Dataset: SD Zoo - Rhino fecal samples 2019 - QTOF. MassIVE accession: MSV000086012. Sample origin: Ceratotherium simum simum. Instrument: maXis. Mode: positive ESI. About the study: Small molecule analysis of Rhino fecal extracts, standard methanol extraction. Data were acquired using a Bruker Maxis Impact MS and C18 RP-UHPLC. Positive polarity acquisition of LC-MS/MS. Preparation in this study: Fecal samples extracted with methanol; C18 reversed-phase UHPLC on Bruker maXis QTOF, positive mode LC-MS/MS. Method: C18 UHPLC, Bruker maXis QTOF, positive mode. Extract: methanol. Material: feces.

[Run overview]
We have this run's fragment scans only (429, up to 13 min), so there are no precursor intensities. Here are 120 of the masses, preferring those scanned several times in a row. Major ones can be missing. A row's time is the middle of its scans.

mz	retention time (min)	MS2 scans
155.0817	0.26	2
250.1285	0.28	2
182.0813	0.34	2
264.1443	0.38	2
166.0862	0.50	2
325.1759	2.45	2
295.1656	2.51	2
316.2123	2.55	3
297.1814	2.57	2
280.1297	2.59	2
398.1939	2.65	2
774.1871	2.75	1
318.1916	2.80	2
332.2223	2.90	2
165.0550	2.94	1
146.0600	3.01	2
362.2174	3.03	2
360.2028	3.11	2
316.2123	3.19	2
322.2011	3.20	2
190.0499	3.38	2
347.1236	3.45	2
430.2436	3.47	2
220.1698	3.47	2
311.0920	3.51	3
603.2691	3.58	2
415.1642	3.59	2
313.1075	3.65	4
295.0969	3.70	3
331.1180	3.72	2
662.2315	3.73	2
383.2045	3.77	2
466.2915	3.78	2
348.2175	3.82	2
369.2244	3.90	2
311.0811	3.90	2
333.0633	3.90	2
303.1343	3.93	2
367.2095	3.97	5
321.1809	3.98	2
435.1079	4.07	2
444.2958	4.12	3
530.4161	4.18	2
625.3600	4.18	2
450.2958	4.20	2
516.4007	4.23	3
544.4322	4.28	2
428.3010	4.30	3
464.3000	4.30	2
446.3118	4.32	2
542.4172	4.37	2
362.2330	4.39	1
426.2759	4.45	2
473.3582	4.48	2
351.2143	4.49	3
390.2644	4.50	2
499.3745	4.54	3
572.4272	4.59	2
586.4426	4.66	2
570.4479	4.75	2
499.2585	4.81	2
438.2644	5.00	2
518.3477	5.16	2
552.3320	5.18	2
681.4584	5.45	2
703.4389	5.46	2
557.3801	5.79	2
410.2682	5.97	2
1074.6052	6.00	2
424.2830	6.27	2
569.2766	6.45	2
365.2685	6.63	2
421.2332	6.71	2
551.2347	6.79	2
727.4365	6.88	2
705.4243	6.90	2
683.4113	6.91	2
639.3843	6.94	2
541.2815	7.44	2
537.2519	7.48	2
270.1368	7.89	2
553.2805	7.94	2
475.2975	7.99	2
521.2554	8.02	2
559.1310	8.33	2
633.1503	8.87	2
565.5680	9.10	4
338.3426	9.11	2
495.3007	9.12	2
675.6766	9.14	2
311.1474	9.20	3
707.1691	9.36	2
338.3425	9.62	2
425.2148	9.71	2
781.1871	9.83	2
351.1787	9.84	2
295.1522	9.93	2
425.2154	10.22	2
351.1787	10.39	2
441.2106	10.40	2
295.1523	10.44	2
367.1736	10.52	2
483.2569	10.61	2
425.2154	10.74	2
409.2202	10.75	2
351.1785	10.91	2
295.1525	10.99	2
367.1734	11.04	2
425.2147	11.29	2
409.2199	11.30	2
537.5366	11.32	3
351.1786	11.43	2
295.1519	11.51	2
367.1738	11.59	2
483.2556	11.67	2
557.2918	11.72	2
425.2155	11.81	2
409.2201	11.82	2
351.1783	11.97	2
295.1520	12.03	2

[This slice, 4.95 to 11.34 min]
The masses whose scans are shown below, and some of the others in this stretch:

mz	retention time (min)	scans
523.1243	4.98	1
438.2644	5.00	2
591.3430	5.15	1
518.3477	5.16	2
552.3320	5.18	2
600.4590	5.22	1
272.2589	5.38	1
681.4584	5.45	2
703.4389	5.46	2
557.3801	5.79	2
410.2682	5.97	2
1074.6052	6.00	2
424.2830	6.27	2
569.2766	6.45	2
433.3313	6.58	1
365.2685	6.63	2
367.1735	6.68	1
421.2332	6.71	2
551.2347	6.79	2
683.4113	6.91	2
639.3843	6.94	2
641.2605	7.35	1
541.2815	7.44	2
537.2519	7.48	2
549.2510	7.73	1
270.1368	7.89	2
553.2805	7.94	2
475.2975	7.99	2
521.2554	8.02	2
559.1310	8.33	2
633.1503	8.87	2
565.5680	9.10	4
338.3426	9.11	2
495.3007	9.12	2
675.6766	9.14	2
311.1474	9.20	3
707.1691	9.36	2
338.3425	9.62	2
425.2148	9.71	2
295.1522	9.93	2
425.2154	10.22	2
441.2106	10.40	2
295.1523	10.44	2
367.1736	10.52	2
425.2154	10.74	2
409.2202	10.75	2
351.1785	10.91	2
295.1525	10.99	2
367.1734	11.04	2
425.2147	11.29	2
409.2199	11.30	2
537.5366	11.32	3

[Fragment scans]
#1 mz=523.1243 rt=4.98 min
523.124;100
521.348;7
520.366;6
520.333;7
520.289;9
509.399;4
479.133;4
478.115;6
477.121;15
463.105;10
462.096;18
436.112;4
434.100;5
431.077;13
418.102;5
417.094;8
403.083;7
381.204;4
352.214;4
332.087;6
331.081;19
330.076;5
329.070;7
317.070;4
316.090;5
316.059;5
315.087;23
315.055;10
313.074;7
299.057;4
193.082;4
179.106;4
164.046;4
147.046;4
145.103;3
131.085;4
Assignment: Likely formula C27H22O11 ([M+H]+, ion C27H23O11+). This scan alone may not settle the call.
Peaks: 131.085 C10H11+ | 179.106 C11H15O2+ | 299.057 C16H11O6+ | 313.074 C17H13O6+ | 315.087 C17H15O6+ | 330.076 C17H14O7+• | 331.081 C17H15O7+ (C10H8O4 lost) | 403.083 C23H15O7+ (C4H8O4 lost) | 431.077 C24H15O8+ (C3H8O3 lost) | 434.100 C24H18O8+• | 462.096 C25H18O9+• | 463.105 C25H19O9+ (C2H4O2 lost) | 477.121 C26H21O9+ (CH2O2 lost) | 479.133 C26H23O9+ (CO2 lost) | 523.124 precursor

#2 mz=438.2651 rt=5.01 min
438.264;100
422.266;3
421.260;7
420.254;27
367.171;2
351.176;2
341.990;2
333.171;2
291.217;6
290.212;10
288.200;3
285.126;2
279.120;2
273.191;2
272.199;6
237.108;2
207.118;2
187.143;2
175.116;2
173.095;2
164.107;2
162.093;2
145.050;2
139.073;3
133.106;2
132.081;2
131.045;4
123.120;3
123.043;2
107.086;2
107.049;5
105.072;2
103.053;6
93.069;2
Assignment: Tentative composition C27H36NO4+. This scan alone may not settle the call.
Peaks: 93.069 C7H9+ | 107.049 C7H7O+ | 107.086 C8H11+ | 132.081 C9H10N+ | 145.050 C6H9O4+ | 162.093 C10H12NO+ | 164.107 C10H14NO+ | 207.118 C16H15+ | 290.212 C18H28NO2+ (C9H8O2 lost) | 420.254 C27H34NO3+ (H2O lost) | 438.264 precursor

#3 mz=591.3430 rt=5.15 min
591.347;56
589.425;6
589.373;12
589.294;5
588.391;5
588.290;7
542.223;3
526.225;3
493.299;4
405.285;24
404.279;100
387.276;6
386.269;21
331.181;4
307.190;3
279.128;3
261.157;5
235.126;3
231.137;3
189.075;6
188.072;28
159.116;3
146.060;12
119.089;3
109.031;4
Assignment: Likely formula C35H46N2O6 ([M+H]+, ion C35H47N2O6+).
Peaks: 146.060 C9H8NO+ | 188.072 C11H10NO2+ | 386.269 C24H36NO3+ | 387.276 C21H39O6+ | 404.279 C24H38NO4+ (C11H9NO2 lost) | 591.347 precursor

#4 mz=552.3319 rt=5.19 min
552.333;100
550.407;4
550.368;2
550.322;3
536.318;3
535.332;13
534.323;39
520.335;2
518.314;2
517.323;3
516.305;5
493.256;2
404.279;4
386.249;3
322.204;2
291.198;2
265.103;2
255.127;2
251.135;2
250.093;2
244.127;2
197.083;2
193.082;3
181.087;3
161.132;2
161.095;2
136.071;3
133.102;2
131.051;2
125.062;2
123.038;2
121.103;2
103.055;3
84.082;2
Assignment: Tentative composition C33H46NO6+. This scan alone may not settle the call.
Peaks: 84.082 C5H10N+ | 103.055 C8H7+ | 133.102 C10H13+ | 181.087 C10H13O3+ | 265.103 C21H13+ | 322.204 C18H28NO4+ | 386.249 C27H32NO+ (C6H14O5 lost) | 404.279 C24H38NO4+ (C9H8O2 lost) | 493.256 C30H37O6+ (C3H9N lost) | 534.323 C33H44NO5+ (H2O lost) | 535.332 C33H45NO5+• | 552.333 precursor

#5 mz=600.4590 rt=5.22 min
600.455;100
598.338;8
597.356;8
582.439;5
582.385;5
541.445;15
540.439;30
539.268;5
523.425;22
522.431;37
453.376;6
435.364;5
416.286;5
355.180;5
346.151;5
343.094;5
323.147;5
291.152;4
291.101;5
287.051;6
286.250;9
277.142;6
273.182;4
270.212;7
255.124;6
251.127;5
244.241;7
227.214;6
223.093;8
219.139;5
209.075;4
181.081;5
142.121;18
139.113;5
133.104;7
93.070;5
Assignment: Mass differences fit C2H4O2 to 540.439. Low-mass fragments fit 139.113 C9H15O+, 93.070 C7H9+. Formula: undetermined. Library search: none.

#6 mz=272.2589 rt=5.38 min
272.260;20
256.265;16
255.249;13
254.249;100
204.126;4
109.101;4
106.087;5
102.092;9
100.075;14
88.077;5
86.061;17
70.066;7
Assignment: Likely formula C16H33NO2 ([M+H]+, ion C16H34NO2+).
Peaks: 70.066 C4H8N+ | 86.061 C4H8NO+ (C12H26O lost) | 100.075 C5H10NO+ (C11H24O lost) | 102.092 C5H12NO+ (C11H22O lost) | 106.087 C4H12NO2+ (C12H22 lost) | 254.249 C16H32NO+ (H2O lost) | 272.260 precursor
Candidates for C16H33NO2 [M+H]+, with the chance of each: CCCCCCCCCCCCN1CCOC(O)C1 (in silico), p=0.11 | not listed, p=0.89

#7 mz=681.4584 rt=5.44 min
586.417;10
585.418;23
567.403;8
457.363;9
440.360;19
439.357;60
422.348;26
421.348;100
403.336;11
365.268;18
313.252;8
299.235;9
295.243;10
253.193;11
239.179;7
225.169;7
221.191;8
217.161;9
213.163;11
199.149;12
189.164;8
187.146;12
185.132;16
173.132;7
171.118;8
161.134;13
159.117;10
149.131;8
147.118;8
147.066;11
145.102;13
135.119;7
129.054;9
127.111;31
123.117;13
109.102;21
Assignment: Likely formula C38H64O10 ([M+H]+, ion C38H65O10+). Likely class: Steroids and steroid derivatives.
Peaks: 109.102 C8H13+ | 123.117 C9H15+ | 127.111 C8H15O+ | 129.054 C6H9O3+ | 145.102 C11H13+ | 147.066 C6H11O4+ | 147.118 C11H15+ | 159.117 C12H15+ | 171.118 C13H15+ | 173.132 C13H17+ | 185.132 C14H17+ | 189.164 C14H21+ | 199.149 C15H19+ | 213.163 C16H21+ | 217.161 C15H21O+ | 221.191 C15H25O+ | 239.179 C18H23+ | 295.243 C22H31+ | 313.252 C22H33O+ | 365.268 C22H37O4+ | 439.357 C30H47O2+ | 567.403 C36H55O5+ | 585.418 C36H57O6+
Candidates for C38H64O10 [M+H]+, with the chance of each: CC(=O)OC1CC2(C)C3CC(O)C4C(C)(C)C(OC5OC(C)C(O)C(O)C5O)CCC45CC35CCC2(C)C1C(C)CCC(O)C(C)(C)O (in silico), p=0.11 | not listed, p=0.89

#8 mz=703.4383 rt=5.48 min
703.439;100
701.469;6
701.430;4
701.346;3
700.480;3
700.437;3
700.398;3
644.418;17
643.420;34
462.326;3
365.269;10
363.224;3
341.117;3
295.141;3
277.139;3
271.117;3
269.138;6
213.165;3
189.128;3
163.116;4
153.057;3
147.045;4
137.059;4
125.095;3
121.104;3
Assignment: Appears at about the same time as scan 7, and together they fit one molecule, C38H64O10, as [M+H]+ there and [M+Na]+ here. The ion is then C38H64NaO10+.
Peaks: 125.095 C6H14NaO+ | 137.059 C8H9O2+ | 147.045 C9H7O2+ | 189.128 C13H17O+ | 213.165 C16H21+ | 295.141 C12H23O8+ | 643.420 C36H60NaO8+ (C2H4O2 lost) | 703.439 precursor

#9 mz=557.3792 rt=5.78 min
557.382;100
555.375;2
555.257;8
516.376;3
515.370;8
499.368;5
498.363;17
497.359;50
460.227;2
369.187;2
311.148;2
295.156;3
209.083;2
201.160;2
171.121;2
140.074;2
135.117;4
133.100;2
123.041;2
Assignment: Tentative composition C32H54NaO6+. This scan alone may not settle the call.
Peaks: 123.041 C5H8NaO2+ | 135.117 C10H15+ | 295.156 C16H23O5+ | 497.359 C30H50NaO4+ (C2H4O2 lost) | 515.370 C30H52NaO5+ (C2H2O lost) | 557.382 precursor

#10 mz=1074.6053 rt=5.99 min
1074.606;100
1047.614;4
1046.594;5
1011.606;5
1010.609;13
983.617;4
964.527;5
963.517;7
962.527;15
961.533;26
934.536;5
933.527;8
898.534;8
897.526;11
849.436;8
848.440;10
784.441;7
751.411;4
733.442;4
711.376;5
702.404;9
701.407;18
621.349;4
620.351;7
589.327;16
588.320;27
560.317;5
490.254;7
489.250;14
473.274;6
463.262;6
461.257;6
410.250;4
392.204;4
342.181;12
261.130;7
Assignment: The ion is C56H84N9O10S+. Likely class: Carboxylic acids and derivatives.
Peaks: 963.517 C53H71N8O7S+ | 983.617 C55H83N8O6S+ (CHNO4 lost) | 1046.594 C55H82N8O10S+• | 1074.606 precursor

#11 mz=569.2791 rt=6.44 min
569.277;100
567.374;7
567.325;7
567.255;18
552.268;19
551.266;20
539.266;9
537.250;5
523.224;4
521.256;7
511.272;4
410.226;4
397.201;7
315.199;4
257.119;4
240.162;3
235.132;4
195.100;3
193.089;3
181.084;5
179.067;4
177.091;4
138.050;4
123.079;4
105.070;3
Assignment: Tentative composition C33H37N4O5+. This scan alone may not settle the call.
Peaks: 105.070 C8H9+ | 123.079 C6H9N3+• | 177.091 C11H13O2+ | 179.067 C5H11N2O5+ | 181.084 C8H11N3O2+• | 193.089 C14H11N+• | 195.100 C9H13N3O2+• | 240.162 C16H20N2+• | 257.119 C16H17O3+ | 315.199 C23H25N+• | 410.226 C27H28N3O+ (C6H9NO4 lost) | 511.272 C31H35N4O3+ (C2H2O2 lost) | 521.256 C32H33N4O3+ (CH4O2 lost) | 523.224 C32H31N2O5+ (CH6N2 lost) | 537.250 C32H33N4O4+ (CH4O lost) | 539.266 C32H35N4O4+ (CH2O lost) | 551.266 C33H35N4O4+ (H2O lost) | 569.277 precursor
Candidates for C33H36N4O5 [M+H]+, with the chance of each: C=CC1C2=Cc3[nH]c(c(CCC(=O)O)c3C)C=c3[nH]c(c(C)c3CCC(=O)O)=Cc3[nH]c(c(=CO)c3C)=CC(=C1C)N2, p=0.18 | C=Cc1c2[nH]c(c1C)C=C1NC(Cc3[nH]c(c(CCC(=O)O)c3C)C=c3[nH]c(c(C)c3CCC(=O)O)=C2)C(C)=C1C=O, p=0.07 | CCC1(C)C(=O)c2cc3[nH]c(cc4nc(c5c6[nH]c(cc1n2)c(C)c6C(=O)C5)C(CCC(=O)OC)C4C)c(C)c3CO, p=0.04 | C=Cc1c2[nH]c(c1C)C=c1[nH]c(c(CCC(=O)O)c1C)=Cc1[nH]c(c(C)c1CCC(=O)O)C=c1[nH]c(c(C)c1CO)=C2, p=0.03 | C=CC1=C(C)C2NC1=Cc1[nH]c(c(CCC(=O)O)c1C)C=c1[nH]c(c(C)c1CCC(=O)O)=Cc1[nH]c(c(C=C)c1C)O2, p=0.03 | not listed, p=0.65

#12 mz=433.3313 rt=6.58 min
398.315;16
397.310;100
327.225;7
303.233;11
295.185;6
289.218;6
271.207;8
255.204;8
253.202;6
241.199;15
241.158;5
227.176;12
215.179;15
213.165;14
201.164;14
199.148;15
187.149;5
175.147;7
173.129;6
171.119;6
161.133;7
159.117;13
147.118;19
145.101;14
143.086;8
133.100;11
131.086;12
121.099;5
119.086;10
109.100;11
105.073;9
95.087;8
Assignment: The ion is C27H45O4+. Likely class: Steroids and steroid derivatives.
Peaks: 95.087 C7H11+ | 109.100 C8H13+ | 119.086 C9H11+ | 131.086 C10H11+ | 143.086 C11H11+ | 145.101 C11H13+ | 159.117 C12H15+ | 161.133 C12H17+ | 187.149 C14H19+ | 199.148 C15H19+ | 201.164 C15H21+ | 213.165 C16H21+ | 215.179 C16H23+ | 271.207 C19H27O+ (C8H18O3 lost) | 289.218 C19H29O2+ (C8H16O2 lost) | 303.233 C20H31O2+ (C7H14O2 lost) | 397.310 C27H41O2+ (2 H2O lost)

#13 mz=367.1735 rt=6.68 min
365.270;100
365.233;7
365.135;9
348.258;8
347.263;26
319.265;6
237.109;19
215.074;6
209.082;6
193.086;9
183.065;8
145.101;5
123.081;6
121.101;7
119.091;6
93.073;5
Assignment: Low-mass fragments fit 145.101 C11H13+, 121.101 C9H13+. Formula: undetermined. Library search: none.

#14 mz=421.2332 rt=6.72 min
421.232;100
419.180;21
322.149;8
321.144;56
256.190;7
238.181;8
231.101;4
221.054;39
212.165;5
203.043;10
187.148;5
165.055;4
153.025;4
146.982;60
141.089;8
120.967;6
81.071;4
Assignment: Likely formula C18H39O7P ([M+Na]+, ion C18H39NaO7P+). Likely class: Organic phosphoric acids and derivatives.
Peaks: 81.071 C6H9+ | 141.089 C6H14NaO2+ | 146.982 C2H5NaO4P+ | 165.055 C9H9O3+ | 187.148 C14H19+ | 221.054 C6H15NaO5P+ | 321.144 C12H27NaO6P+ (C6H12O lost) | 421.232 precursor
Candidates for C18H39O7P [M+Na]+, with the chance of each: Tri(butoxyethyl)phosphate, CCCCOCCOP(=O)(OCCOCCCC)OCCOCCCC, p=0.17 | not listed, p=0.83

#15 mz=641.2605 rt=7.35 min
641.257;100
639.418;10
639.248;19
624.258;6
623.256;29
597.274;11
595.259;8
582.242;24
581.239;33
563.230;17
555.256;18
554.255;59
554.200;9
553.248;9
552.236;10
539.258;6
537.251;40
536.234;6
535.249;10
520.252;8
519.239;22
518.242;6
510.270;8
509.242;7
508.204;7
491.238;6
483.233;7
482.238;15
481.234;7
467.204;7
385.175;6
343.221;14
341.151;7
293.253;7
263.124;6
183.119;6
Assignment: Tentative composition C35H37N4O8+.
Peaks: 263.124 C10H19N2O6+ | 341.151 C19H21N2O4+ | 385.175 C21H25N2O5+ | 481.234 C27H33N2O6+ (C8H4N2O2 lost) | 483.233 C33H29N3O+• | 508.204 C34H26N3O2+ | 520.252 C34H34NO4+ (CH3N3O4 lost) | 536.234 C33H32N2O5+• | 553.248 C32H33N4O5+ (C3H4O3 lost) | 554.200 C34H26N4O4+• | 554.255 C34H36NO6+ (CHN3O2 lost) | 563.230 C33H31N4O5+ (C2H6O3 lost) | 581.239 C33H33N4O6+ (C2H4O2 lost) | 595.259 C34H35N4O6+ (CH2O2 lost) | 597.274 C34H37N4O6+ (CO2 lost) | 641.257 precursor

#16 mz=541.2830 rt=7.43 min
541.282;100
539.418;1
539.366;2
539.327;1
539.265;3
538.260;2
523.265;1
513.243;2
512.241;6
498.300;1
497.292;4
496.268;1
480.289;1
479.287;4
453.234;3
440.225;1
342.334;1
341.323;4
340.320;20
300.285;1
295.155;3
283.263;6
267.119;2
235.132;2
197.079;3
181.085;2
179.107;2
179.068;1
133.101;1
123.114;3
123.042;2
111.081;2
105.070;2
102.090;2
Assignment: Mass differences fit CO2 to 497.292. Low-mass fragments fit 133.101 C10H13+, 105.070 C8H9+. Formula: undetermined. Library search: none.

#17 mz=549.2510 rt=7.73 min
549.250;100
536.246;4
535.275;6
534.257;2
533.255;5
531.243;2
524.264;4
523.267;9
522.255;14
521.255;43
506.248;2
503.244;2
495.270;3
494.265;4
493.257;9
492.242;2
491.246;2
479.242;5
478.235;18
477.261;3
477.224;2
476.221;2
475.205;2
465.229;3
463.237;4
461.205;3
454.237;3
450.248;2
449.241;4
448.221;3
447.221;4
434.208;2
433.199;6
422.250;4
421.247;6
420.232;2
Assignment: Tentative composition C33H33N4O4+.
Peaks: 422.250 C30H32NO+ (C3HN3O3 lost) | 433.199 C25H27N3O4+• | 434.208 C25H28N3O4+ (C8H5N lost) | 447.221 C29H27N4O+ (C4H6O3 lost) | 454.237 C30H32NO3+ (C3HN3O lost) | 465.229 C29H29N4O2+ (C4H4O2 lost) | 475.205 C31H27N2O3+ (C2H6N2O lost) | 476.221 C32H30NO3+ (CH3N3O lost) | 478.235 C30H30N4O2+• | 479.242 C30H31N4O2+ (C3H2O2 lost) | 491.246 C31H31N4O2+ (C2H2O2 lost) | 503.244 C32H31N4O2+ (CH2O2 lost) | 506.248 C32H32N3O3+ (HNCO lost) | 521.255 C32H33N4O3+ (CO lost) | 531.243 C33H31N4O3+ (H2O lost) | 549.250 precursor

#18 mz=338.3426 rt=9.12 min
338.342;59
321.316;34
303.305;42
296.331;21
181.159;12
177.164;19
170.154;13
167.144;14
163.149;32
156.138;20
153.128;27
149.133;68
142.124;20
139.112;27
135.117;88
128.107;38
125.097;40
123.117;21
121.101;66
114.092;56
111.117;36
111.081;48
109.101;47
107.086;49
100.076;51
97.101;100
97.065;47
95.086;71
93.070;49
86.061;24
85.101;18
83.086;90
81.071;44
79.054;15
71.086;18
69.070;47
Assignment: The ion is C22H44NO+. Likely class: Fatty Acyls.
Peaks: 69.070 C5H9+ | 71.086 C5H11+ | 79.054 C6H7+ | 81.071 C6H9+ | 83.086 C6H11+ | 85.101 C6H13+ | 86.061 C4H8NO+ | 93.070 C7H9+ | 95.086 C7H11+ | 97.065 C6H9O+ | 97.101 C7H13+ | 100.076 C5H10NO+ | 107.086 C8H11+ | 109.101 C8H13+ | 111.081 C7H11O+ | 111.117 C8H15+ | 114.092 C6H12NO+ | 121.101 C9H13+ | 123.117 C9H15+ | 125.097 C8H13O+ | 128.107 C7H14NO+ | 135.117 C10H15+ | 139.112 C9H15O+ (C13H29N lost) | 142.124 C8H16NO+ (C14H28 lost) | 149.133 C11H17+ | 153.128 C10H17O+ (C12H27N lost) | 156.138 C9H18NO+ (C13H26 lost) | 163.149 C12H19+ | 167.144 C11H19O+ (C11H25N lost) | 170.154 C10H20NO+ (C12H24 lost) | 177.164 C13H21+ | 181.159 C12H21O+ (C10H23N lost) | 296.331 C20H42N+ (C2H2O lost) | 303.305 C22H39+ (H2O + NH3 lost) | 321.316 C22H41O+ (NH3 lost) | 338.342 precursor

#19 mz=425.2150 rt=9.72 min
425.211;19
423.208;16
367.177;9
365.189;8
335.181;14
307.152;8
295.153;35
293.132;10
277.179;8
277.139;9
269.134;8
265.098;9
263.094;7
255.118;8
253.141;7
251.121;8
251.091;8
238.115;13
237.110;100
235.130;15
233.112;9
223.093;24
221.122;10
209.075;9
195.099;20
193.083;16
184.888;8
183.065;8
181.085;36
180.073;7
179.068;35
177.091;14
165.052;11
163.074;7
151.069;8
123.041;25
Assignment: Likely formula C20H34O8 ([M+Na]+, ion C20H34NaO8+).
Peaks: 165.052 C7H10NaO3+ | 177.091 C11H13O2+ | 179.068 C8H12NaO3+ | 181.085 C8H14NaO3+ | 183.065 C9H11O4+ | 193.083 C9H14NaO3+ | 195.099 C9H16NaO3+ | 223.093 C10H16NaO4+ | 235.130 C12H20NaO3+ (C8H14O5 lost) | 237.110 C11H18NaO4+ (C9H16O4 lost) | 251.091 C11H16NaO5+ (C9H18O3 lost) | 253.141 C12H22NaO4+ (C8H12O4 lost) | 307.152 C15H24NaO5+ (C5H10O3 lost)

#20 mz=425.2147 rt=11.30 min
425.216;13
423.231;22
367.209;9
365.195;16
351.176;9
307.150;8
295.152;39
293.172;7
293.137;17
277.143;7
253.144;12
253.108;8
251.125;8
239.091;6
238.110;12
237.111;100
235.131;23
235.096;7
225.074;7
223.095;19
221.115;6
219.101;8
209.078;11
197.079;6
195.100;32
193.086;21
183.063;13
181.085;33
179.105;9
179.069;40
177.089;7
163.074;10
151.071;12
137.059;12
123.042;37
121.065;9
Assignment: Likely formula C20H34O8 ([M+Na]+, ion C20H34NaO8+).
Peaks: 121.065 C8H9O+ | 123.042 C5H8NaO2+ | 137.059 C8H9O2+ | 163.074 C8H12NaO2+ | 177.089 C9H14NaO2+ | 179.069 C8H12NaO3+ | 179.105 C9H16NaO2+ | 181.085 C8H14NaO3+ | 183.063 C7H12NaO4+ | 193.086 C11H13O3+ | 195.100 C9H16NaO3+ | 197.079 C8H14NaO4+ | 209.078 C9H14NaO4+ | 221.115 C11H18NaO3+ | 223.095 C10H16NaO4+ | 225.074 C9H14NaO5+ | 235.096 C11H16NaO4+ (C9H18O4 lost) | 235.131 C12H20NaO3+ (C8H14O5 lost) | 237.111 C11H18NaO4+ (C9H16O4 lost) | 251.125 C12H20NaO4+ (C8H14O4 lost) | 253.108 C13H17O5+ | 253.144 C14H21O4+ (C6H13NaO4 lost) | 277.143 C14H22NaO4+ (C6H12O4 lost) | 293.137 C14H22NaO5+ (C6H12O3 lost) | 293.172 C15H26NaO4+ (C5H8O4 lost) | 295.152 C14H24NaO5+ (C6H10O3 lost) | 307.150 C15H24NaO5+ (C5H10O3 lost) | 365.195 C18H30NaO6+ (C2H4O2 lost) | 367.209 C18H32NaO6+ (C2H2O2 lost) | 425.216 precursor

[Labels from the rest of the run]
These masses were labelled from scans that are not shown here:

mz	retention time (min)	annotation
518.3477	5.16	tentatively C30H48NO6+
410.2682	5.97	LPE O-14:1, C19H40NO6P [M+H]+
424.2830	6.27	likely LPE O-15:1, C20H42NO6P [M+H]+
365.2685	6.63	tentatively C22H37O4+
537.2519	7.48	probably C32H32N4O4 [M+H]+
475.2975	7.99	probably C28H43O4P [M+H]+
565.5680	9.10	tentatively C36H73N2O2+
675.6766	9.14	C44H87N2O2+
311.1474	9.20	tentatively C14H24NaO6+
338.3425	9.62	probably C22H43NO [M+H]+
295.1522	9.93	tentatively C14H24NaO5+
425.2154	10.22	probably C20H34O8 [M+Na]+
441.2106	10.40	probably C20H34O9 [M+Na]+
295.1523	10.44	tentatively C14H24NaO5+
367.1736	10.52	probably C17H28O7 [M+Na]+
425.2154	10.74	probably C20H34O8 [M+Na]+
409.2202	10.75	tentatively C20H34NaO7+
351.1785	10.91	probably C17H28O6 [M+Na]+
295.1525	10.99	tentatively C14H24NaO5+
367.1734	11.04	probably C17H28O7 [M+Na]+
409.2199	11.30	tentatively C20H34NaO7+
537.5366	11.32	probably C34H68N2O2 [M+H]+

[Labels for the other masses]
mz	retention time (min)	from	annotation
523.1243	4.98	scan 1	probably C27H22O11 [M+H]+
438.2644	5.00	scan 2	tentatively C27H36NO4+
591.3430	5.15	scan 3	probably C35H46N2O6 [M+H]+
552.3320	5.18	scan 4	tentatively C33H46NO6+
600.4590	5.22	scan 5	unknown
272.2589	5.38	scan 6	probably C16H33NO2 [M+H]+
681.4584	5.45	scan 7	probably C38H64O10 [M+H]+
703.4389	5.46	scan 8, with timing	probably [M+Na]+ of the molecule that gives 681.4584 (C38H64O10)
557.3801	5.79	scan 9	tentatively C32H54NaO6+
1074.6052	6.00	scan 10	C56H84N9O10S+
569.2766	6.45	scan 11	tentatively C33H37N4O5+
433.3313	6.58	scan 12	C27H45O4+
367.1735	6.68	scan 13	unknown
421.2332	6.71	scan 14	probably C18H39O7P [M+Na]+
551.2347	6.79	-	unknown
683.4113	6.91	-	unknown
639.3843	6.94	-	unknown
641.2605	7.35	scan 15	tentatively C35H37N4O8+
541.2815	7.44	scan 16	unknown
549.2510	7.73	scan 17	tentatively C33H33N4O4+
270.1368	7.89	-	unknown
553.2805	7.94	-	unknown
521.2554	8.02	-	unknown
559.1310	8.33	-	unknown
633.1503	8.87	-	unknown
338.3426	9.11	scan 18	C22H44NO+
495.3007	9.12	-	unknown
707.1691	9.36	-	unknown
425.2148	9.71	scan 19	probably C20H34O8 [M+Na]+
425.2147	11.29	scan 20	probably C20H34O8 [M+Na]+

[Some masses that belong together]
- At 5.45 min, 2 masses probably come from one molecule, C38H64O10: 681.4584 [M+H]+ and 703.4389 [M+Na]+.